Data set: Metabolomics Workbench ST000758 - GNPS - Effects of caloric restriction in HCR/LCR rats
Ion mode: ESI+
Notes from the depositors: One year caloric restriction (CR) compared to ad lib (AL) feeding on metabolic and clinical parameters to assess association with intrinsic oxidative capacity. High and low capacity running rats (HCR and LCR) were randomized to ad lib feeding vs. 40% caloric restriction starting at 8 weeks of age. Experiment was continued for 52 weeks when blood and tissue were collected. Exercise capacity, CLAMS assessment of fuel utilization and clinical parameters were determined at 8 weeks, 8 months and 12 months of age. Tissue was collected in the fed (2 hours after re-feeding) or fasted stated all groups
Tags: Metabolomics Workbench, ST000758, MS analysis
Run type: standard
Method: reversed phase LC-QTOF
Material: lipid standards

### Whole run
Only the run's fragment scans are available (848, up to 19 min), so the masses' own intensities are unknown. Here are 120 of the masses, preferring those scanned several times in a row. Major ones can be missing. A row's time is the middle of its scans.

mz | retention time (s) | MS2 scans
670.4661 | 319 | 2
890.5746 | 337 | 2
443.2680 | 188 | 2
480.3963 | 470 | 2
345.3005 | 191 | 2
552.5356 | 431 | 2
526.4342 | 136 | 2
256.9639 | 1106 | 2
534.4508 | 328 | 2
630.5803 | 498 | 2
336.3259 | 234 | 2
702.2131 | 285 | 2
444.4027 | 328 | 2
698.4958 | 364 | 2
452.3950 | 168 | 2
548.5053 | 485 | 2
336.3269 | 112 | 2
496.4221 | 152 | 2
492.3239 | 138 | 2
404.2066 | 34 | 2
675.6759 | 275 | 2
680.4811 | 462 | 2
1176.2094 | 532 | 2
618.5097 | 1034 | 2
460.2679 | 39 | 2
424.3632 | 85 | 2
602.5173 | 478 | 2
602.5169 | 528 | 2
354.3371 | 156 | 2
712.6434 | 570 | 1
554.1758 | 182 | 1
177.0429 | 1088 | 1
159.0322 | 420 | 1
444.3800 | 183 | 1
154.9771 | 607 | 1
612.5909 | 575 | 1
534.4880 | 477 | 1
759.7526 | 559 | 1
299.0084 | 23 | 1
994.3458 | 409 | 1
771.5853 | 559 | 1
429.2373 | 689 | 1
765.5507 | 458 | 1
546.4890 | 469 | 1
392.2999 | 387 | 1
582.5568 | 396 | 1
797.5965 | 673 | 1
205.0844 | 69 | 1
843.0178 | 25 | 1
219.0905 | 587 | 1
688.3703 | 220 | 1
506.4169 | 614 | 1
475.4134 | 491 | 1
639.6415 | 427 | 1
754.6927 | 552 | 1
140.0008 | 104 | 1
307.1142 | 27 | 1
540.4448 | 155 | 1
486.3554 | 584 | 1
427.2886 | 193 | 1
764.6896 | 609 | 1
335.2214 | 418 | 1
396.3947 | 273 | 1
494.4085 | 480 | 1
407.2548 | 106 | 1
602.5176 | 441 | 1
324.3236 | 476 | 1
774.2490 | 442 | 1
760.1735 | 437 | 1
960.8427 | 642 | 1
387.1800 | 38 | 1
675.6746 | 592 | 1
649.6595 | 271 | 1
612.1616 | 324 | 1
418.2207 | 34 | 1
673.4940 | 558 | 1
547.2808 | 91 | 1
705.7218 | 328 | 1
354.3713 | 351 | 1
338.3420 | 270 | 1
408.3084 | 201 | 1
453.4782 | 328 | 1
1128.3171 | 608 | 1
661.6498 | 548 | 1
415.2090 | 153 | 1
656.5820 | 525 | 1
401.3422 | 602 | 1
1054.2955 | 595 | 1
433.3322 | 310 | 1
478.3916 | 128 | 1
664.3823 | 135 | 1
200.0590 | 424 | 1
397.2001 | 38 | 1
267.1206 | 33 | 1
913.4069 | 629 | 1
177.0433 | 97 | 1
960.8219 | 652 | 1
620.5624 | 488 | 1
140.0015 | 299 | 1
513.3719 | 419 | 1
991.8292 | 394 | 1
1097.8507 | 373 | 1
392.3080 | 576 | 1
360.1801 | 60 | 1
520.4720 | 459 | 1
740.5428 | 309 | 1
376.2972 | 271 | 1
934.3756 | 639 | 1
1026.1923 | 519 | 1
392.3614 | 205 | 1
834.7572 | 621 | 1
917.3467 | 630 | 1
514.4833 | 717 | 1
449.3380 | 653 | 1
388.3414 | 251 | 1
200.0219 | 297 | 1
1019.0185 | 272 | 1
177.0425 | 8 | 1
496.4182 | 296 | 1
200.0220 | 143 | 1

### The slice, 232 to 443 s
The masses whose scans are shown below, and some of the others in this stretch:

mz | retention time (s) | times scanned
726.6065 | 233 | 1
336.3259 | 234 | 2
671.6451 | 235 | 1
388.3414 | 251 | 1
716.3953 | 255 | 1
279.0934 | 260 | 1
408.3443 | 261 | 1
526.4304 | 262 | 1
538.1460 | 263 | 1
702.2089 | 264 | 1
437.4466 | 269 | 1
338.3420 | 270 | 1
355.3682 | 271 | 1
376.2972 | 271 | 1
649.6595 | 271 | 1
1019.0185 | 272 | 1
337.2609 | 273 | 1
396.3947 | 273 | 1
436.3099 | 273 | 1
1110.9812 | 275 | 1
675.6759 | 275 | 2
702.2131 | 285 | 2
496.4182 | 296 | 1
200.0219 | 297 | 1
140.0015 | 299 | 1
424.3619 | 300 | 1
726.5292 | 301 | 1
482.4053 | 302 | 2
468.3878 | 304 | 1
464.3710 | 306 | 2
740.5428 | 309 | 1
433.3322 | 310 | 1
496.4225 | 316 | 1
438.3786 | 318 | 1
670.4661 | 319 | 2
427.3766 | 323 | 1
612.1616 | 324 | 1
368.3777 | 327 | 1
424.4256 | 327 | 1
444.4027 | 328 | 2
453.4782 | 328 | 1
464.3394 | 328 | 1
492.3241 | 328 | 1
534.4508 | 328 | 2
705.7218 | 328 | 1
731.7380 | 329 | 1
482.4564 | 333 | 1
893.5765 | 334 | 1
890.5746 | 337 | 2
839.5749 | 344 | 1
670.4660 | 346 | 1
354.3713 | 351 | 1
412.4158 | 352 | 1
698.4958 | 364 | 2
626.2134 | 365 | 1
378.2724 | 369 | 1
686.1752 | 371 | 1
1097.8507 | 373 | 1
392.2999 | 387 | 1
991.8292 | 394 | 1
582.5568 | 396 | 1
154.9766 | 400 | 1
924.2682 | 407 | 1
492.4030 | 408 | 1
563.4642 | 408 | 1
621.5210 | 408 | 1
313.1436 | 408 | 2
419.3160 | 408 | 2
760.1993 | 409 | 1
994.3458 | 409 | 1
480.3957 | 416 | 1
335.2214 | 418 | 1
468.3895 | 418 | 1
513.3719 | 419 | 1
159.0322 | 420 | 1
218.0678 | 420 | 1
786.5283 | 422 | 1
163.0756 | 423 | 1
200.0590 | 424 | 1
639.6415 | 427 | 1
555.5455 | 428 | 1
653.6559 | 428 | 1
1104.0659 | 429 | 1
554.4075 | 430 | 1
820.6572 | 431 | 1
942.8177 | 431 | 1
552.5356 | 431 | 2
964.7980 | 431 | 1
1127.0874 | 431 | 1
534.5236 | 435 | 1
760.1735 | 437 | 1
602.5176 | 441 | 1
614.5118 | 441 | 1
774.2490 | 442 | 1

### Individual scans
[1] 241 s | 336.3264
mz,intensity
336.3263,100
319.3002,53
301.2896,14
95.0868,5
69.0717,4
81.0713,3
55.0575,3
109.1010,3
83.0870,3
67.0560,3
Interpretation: Composition C22H42NO+; not identified further. Estimated probability 0.99.
Annotated peaks: 336.3263 precursor; 319.3002 C22H39O+; 301.2896 C22H37+; 109.1010 C8H13+

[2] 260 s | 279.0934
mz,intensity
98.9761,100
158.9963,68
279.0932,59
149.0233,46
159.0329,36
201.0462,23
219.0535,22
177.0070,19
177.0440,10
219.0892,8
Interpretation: Composition C18H16OP+; not identified further. Much of the strong signal is not assigned to this ion.

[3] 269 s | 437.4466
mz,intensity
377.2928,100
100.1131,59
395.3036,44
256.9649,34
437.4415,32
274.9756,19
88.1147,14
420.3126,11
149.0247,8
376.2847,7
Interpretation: C28H57N2O+; most likely C28H56N2O as [M+H]+. No structure assigned.

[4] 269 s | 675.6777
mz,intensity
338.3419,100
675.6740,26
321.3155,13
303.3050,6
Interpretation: Composition C44H87N2O2+; not identified further. Estimated probability 0.98.
Annotated peaks: 675.6740 precursor; 338.3419 C22H44NO+; 321.3155 C22H41O+; 303.3050 C22H39+

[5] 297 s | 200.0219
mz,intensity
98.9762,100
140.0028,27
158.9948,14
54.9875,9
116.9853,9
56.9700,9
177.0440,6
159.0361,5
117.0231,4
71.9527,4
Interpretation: Likely calcium adduct ion: CaC6H10NO4+. Estimated probability 0.80.

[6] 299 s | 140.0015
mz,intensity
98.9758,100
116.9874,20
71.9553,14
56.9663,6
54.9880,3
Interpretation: Likely inorganic or metal-containing ion. Estimated probability 0.80.

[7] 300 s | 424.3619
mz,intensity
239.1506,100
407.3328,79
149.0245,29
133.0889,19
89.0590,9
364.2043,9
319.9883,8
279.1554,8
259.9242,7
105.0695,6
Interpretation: Fragments with one fitting formula: 105.0695 C8H9+, 89.0590 C4H9O2+. Formula: undetermined. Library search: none.

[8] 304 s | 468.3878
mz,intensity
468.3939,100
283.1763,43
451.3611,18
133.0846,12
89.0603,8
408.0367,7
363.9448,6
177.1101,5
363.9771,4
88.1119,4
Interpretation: Mass differences fit NH3 to 451.3611. Fragments with one fitting formula: 89.0603 C4H9O2+, 88.1119 C5H14N+. Formula: undetermined. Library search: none.

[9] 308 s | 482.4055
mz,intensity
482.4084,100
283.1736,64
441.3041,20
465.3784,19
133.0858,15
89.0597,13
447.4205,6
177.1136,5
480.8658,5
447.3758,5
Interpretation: Composition C25H56NO7+; not identified further. This scan alone may not settle the call.

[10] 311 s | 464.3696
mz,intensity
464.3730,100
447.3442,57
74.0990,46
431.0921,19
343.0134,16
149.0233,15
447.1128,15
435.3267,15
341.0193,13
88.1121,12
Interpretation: Mass differences fit NH3 to 447.3442. Fragments with one fitting formula: 88.1121 C5H14N+. Formula: undetermined. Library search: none.

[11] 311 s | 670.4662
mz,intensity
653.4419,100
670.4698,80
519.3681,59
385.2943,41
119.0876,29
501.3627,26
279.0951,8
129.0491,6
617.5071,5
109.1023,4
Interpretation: Best ion formula, uncertain: C40H64NO7+. Estimated probability 0.62.
Annotated peaks: 670.4698 precursor; 653.4419 C40H61O7+; 519.3681 C31H51O6+; 385.2943 C22H41O5+

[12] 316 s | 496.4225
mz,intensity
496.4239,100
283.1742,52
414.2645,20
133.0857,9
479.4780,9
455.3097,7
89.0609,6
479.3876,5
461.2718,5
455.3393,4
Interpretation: Best ion formula, uncertain: C26H58NO7+. Estimated probability 0.58.
Annotated peaks: 496.4239 precursor; 283.1742 C12H27O7+
Possible structures for C26H54O7 [M+NH4]+ (probability): 3,6,9,12,15,18-Hexaoxadotriacontan-1-ol, CCCCCCCCCCCCCCOCCOCCOCCOCCOCCOCCO (0.39); not listed (0.61)

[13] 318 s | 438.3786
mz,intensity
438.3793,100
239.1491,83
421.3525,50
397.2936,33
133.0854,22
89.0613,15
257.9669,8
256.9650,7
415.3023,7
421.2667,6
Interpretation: C23H52NO6+; most likely C23H48O6 as [M+NH4]+. No structure assigned. This scan alone may not settle the call. Estimated probability 0.71.
Annotated peaks: 438.3793 precursor; 421.3525 C23H49O6+; 239.1491 C10H23O6+
Possible structures for C23H48O6 [M+NH4]+ (probability): 2-[2-[2-[2-(2-tridecoxyethoxy)ethoxy]ethoxy]ethoxy]ethanol, CCCCCCCCCCCCCOCCOCCOCCOCCOCCO (0.07); CCCCCCCCCCCC(C)OCCOCCOCCOCCOCCO (in silico) (0.04); not listed (0.89)

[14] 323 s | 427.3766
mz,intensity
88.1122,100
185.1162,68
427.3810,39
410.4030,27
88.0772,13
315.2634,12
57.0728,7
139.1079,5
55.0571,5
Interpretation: Best ion formula, uncertain: C26H51O4+. This scan alone may not settle the call.

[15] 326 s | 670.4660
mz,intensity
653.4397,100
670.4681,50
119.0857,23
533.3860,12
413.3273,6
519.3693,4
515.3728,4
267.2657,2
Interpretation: C40H64NO7+; most likely C40H60O7 as [M+NH4]+. No structure assigned. Estimated probability 0.79.
Annotated peaks: 670.4681 precursor; 653.4397 C40H61O7+; 533.3860 C32H53O6+; 519.3693 C31H51O6+; 413.3273 C24H45O5+; 119.0857 C9H11+

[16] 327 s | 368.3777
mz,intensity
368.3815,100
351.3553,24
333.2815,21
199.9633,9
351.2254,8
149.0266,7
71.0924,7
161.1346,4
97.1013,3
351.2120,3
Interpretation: Fragments with one fitting formula: 97.1013 C7H13+. Formula: undetermined. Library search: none.

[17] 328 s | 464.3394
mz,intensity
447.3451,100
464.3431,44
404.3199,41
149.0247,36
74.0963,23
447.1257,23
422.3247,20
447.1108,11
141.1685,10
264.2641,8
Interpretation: Mass differences fit C2H4O2 to 404.3199. Fragments with one fitting formula: 74.0963 C4H12N+. Formula: undetermined. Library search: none.

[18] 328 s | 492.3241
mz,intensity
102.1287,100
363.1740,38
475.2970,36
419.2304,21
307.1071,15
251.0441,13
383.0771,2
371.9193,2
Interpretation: Mass differences fit NH3 to 475.2970. Fragments with one fitting formula: 102.1287 C6H16N+. Formula candidates: C27H46N3O3S+ 0.48. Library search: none.

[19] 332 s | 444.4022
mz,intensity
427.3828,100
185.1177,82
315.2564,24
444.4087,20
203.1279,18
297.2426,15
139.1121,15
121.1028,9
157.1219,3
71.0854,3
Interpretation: Best ion formula, uncertain: C26H54NO4+. This ion alone may not settle the call. Much of the strong signal is not assigned to this ion.

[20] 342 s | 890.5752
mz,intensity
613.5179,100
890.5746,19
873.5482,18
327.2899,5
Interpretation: Fragments are those of a phosphatidylinositol. Mass fits PI 37:4, C46H81O13P, as [M+NH4]+. Sum composition; the individual chains are not resolved.
Annotated peaks: 890.5746 precursor; 873.5482 C46H82O13P+; 613.5179 C40H69O4+; 327.2899 C20H39O3+

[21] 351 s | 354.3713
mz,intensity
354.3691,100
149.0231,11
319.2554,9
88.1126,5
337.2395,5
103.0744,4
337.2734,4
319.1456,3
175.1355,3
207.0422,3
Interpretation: Fragments with one fitting formula: 88.1126 C5H14N+. Formula: undetermined. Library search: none.

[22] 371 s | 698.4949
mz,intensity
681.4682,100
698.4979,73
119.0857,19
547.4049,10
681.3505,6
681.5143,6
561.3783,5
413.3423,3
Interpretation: Mass differences fit NH3 to 681.4682. Fragments with one fitting formula: 119.0857 C9H11+. Formula: undetermined. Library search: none.

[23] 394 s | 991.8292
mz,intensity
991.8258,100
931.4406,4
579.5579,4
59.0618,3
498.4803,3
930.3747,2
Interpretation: Best ion formula, uncertain: C59H111N2O9+. This ion alone may not settle the call.

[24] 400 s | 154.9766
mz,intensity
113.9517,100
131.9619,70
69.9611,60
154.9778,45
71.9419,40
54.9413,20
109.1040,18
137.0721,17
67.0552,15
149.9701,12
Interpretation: Likely inorganic or metal-containing ion. Estimated probability 0.80.

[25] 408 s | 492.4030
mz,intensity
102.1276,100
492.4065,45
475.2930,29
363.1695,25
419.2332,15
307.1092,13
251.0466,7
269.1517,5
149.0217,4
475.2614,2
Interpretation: Best ion formula, uncertain: C30H54NO4+. This spectrum alone may not be enough to confirm it. Estimated probability 0.53.

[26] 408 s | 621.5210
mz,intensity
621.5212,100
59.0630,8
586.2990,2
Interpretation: Best ion formula, uncertain: C37H69N2O5+. This ion alone may not settle the call.

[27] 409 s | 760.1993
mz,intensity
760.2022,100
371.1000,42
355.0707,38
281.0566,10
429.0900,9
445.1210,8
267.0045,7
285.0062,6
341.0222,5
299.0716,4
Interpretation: Likely siloxane background ion. Estimated probability 0.95.

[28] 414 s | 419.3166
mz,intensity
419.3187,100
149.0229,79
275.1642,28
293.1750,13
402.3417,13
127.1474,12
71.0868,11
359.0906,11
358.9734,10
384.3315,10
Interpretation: C26H43O4+; most likely C26H42O4 as [M+H]+. No structure assigned. Estimated probability 0.90.
Annotated peaks: 419.3187 precursor; 293.1750 C17H25O4+; 275.1642 C17H23O3+; 149.0229 C8H5O3+; 127.1474 C9H19+
Possible structures for C26H42O4 [M+H]+ (probability): Diisononyl phthalate, CC(C)CCCCCCOC(=O)c1ccccc1C(=O)OCCCCCCC(C)C (0.26); bis(3,4,5-trimethylhexyl) benzene-1,2-dicarboxylate, CC(C)C(C)C(C)CCOC(=O)c1ccccc1C(=O)OCCC(C)C(C)C(C)C (0.06); Dinonyl phthalate, CCCCCCCCCOC(=O)c1ccccc1C(=O)OCCCCCCCCC (0.05); Bis(3,5,5-trimethylhexyl) phthalate, CC(CCOC(=O)c1ccccc1C(=O)OCCC(C)CC(C)(C)C)CC(C)(C)C (0.05); not listed (0.58)

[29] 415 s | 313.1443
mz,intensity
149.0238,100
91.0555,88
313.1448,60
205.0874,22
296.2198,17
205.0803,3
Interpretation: [M+H]+ of C19H20O4; probably Benzyl butyl phthalate, CCCCOC(=O)c1ccccc1C(=O)OCc1ccccc1 or a near isomer. This scan alone may not settle the call. Estimated probability 0.73.
Annotated peaks: 313.1448 precursor; 205.0874 C12H13O3+; 149.0238 C8H5O3+

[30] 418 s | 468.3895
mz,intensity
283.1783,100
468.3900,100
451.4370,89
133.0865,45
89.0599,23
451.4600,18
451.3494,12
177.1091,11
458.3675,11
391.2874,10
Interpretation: C24H54NO7+; most likely C24H50O7 as [M+NH4]+. No structure assigned.

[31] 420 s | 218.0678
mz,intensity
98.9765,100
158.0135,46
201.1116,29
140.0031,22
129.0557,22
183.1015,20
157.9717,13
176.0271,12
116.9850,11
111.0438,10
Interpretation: Likely calcium adduct ion: CaC5H17NO4Na+. Estimated probability 0.55.

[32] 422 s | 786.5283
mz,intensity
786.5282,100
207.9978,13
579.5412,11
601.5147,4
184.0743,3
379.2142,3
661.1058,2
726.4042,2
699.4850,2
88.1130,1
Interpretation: C40H78NNaO10P+; most likely C40H78NO10P as [M+Na]+. No structure assigned. Estimated probability 0.94.
Annotated peaks: 786.5282 precursor; 207.9978 C3H8NNaO6P+; 88.1130 C5H14N+

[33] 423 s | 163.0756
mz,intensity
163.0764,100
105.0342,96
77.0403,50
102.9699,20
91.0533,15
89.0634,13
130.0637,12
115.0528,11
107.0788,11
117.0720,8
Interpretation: C10H11O2+; most likely C10H10O2 as [M+H]+. No structure assigned.

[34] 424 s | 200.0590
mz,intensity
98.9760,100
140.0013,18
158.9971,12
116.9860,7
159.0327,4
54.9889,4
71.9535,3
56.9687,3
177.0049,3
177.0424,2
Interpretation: Likely calcium adduct ion: CaC7H14NO3+. Estimated probability 0.58.

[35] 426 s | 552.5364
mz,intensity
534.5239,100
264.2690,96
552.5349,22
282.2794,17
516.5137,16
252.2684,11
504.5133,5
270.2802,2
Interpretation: [M+H]+ of Cer 18:1;O2/17:0, C35H69NO3 (rule-based lipid annotation).
Annotated peaks: 552.5349 precursor; 534.5239 C35H68NO2+; 516.5137 C35H66NO+; 504.5133 C34H66NO+; 282.2794 C18H36NO+; 264.2690 C18H34N+; 252.2684 C17H34N+

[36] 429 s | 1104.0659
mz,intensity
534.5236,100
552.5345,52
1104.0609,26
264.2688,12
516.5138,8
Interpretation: Elutes with scan 35, and together they fit one molecule, C35H69NO3, as [M+H]+ there and [2M+H]+ here. The ion is then C70H139N2O6+.

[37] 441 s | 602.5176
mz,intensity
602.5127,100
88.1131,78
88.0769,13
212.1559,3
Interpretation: Best ion formula, uncertain: C38H68NO4+. This scan alone may not settle the call. Estimated probability 0.63.

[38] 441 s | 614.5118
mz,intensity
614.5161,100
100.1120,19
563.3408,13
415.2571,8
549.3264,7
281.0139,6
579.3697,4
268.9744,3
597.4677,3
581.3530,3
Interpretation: Fragments with one fitting formula: 100.1120 C6H14N+. Formula: undetermined. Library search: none.

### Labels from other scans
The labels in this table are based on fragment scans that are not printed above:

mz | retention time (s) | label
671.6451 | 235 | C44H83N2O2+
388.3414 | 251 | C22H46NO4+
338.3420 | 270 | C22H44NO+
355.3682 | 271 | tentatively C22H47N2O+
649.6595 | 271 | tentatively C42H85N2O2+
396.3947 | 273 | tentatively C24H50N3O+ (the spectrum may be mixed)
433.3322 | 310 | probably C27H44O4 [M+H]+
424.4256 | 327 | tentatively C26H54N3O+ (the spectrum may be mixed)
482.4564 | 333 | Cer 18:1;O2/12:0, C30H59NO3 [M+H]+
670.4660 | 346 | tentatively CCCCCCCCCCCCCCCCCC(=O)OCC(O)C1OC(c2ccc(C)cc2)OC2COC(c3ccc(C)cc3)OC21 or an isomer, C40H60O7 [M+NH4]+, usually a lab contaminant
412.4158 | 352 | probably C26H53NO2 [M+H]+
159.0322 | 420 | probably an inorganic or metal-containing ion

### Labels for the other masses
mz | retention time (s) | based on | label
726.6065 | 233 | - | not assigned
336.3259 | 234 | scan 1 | C22H42NO+
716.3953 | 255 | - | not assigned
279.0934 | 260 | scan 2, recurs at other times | probably C18H16OP+ (the spectrum may be mixed) (perhaps background, or a peak's tail)
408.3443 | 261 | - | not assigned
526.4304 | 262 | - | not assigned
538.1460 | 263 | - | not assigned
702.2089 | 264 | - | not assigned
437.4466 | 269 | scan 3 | probably C28H56N2O [M+H]+
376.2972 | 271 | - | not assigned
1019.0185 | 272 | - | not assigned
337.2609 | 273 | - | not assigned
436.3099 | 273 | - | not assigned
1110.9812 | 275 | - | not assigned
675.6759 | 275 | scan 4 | C44H87N2O2+
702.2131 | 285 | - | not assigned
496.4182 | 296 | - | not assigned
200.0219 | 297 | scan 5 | probably a calcium adduct ion
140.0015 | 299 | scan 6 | probably an inorganic or metal-containing ion
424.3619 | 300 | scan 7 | not assigned
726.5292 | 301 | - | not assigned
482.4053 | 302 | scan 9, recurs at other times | probably C25H56NO7+ (perhaps background, or a peak's tail)
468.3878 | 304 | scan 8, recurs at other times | not assigned (perhaps background, or a peak's tail)
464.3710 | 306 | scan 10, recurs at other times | not assigned (perhaps background, or a peak's tail)
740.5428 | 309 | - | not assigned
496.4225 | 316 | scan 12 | tentatively C26H58NO7+
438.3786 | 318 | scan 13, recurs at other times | probably C23H48O6 [M+NH4]+ (perhaps background, or a peak's tail)
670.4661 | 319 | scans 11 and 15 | probably C40H60O7 [M+NH4]+
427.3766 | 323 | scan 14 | tentatively C26H51O4+
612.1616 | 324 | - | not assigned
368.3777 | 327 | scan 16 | not assigned
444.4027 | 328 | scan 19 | tentatively C26H54NO4+ (the spectrum may be mixed)
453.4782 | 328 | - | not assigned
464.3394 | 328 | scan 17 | not assigned
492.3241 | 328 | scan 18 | not assigned
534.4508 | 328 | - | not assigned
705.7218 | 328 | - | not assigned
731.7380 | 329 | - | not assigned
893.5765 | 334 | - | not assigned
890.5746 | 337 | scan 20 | PI 37:4, C46H81O13P [M+NH4]+
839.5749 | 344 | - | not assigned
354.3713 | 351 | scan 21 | not assigned
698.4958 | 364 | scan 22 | not assigned
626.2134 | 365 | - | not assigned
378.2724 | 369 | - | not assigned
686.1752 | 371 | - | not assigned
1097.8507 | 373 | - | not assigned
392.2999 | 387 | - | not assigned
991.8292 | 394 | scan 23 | tentatively C59H111N2O9+
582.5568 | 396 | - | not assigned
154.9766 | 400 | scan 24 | probably an inorganic or metal-containing ion
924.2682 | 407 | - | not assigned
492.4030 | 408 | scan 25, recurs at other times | tentatively C30H54NO4+ (perhaps background, or a peak's tail)
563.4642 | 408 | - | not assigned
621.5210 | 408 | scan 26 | tentatively C37H69N2O5+
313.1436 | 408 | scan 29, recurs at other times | likely Benzyl butyl phthalate or an isomer, C19H20O4 [M+H]+, usually a lab contaminant (perhaps background, or a peak's tail)
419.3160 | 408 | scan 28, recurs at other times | probably C26H42O4 [M+H]+ (perhaps background, or a peak's tail)
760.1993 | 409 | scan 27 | probably a siloxane background ion
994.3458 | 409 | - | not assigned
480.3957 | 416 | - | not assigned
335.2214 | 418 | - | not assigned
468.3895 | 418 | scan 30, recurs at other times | probably C24H50O7 [M+NH4]+ (perhaps background, or a peak's tail)
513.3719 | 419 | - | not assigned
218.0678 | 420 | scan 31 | probably a calcium adduct ion
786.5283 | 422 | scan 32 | probably C40H78NO10P [M+Na]+
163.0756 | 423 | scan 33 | probably C10H10O2 [M+H]+
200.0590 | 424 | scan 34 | probably a calcium adduct ion
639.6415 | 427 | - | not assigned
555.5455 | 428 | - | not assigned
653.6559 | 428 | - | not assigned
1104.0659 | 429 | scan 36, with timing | probably [2M+H]+ of the molecule that gives 552.5356 (Cer 18:1;O2/17:0)
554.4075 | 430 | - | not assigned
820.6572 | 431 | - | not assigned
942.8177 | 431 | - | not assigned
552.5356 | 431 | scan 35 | Cer 18:1;O2/17:0, C35H69NO3 [M+H]+
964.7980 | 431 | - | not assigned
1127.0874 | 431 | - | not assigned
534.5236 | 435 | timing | probably [M+H-H2O]+ of the molecule that gives 552.5356 (Cer 18:1;O2/17:0)
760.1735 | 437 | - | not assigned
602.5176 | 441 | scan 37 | tentatively C38H68NO4+
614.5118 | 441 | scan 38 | not assigned
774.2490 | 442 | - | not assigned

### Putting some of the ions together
- At 431 s, 3 masses probably come from one molecule, Cer 18:1;O2/17:0 (C35H69NO3): 552.5356 [M+H]+, 534.5236 [M+H-H2O]+ and 1104.0659 [2M+H]+.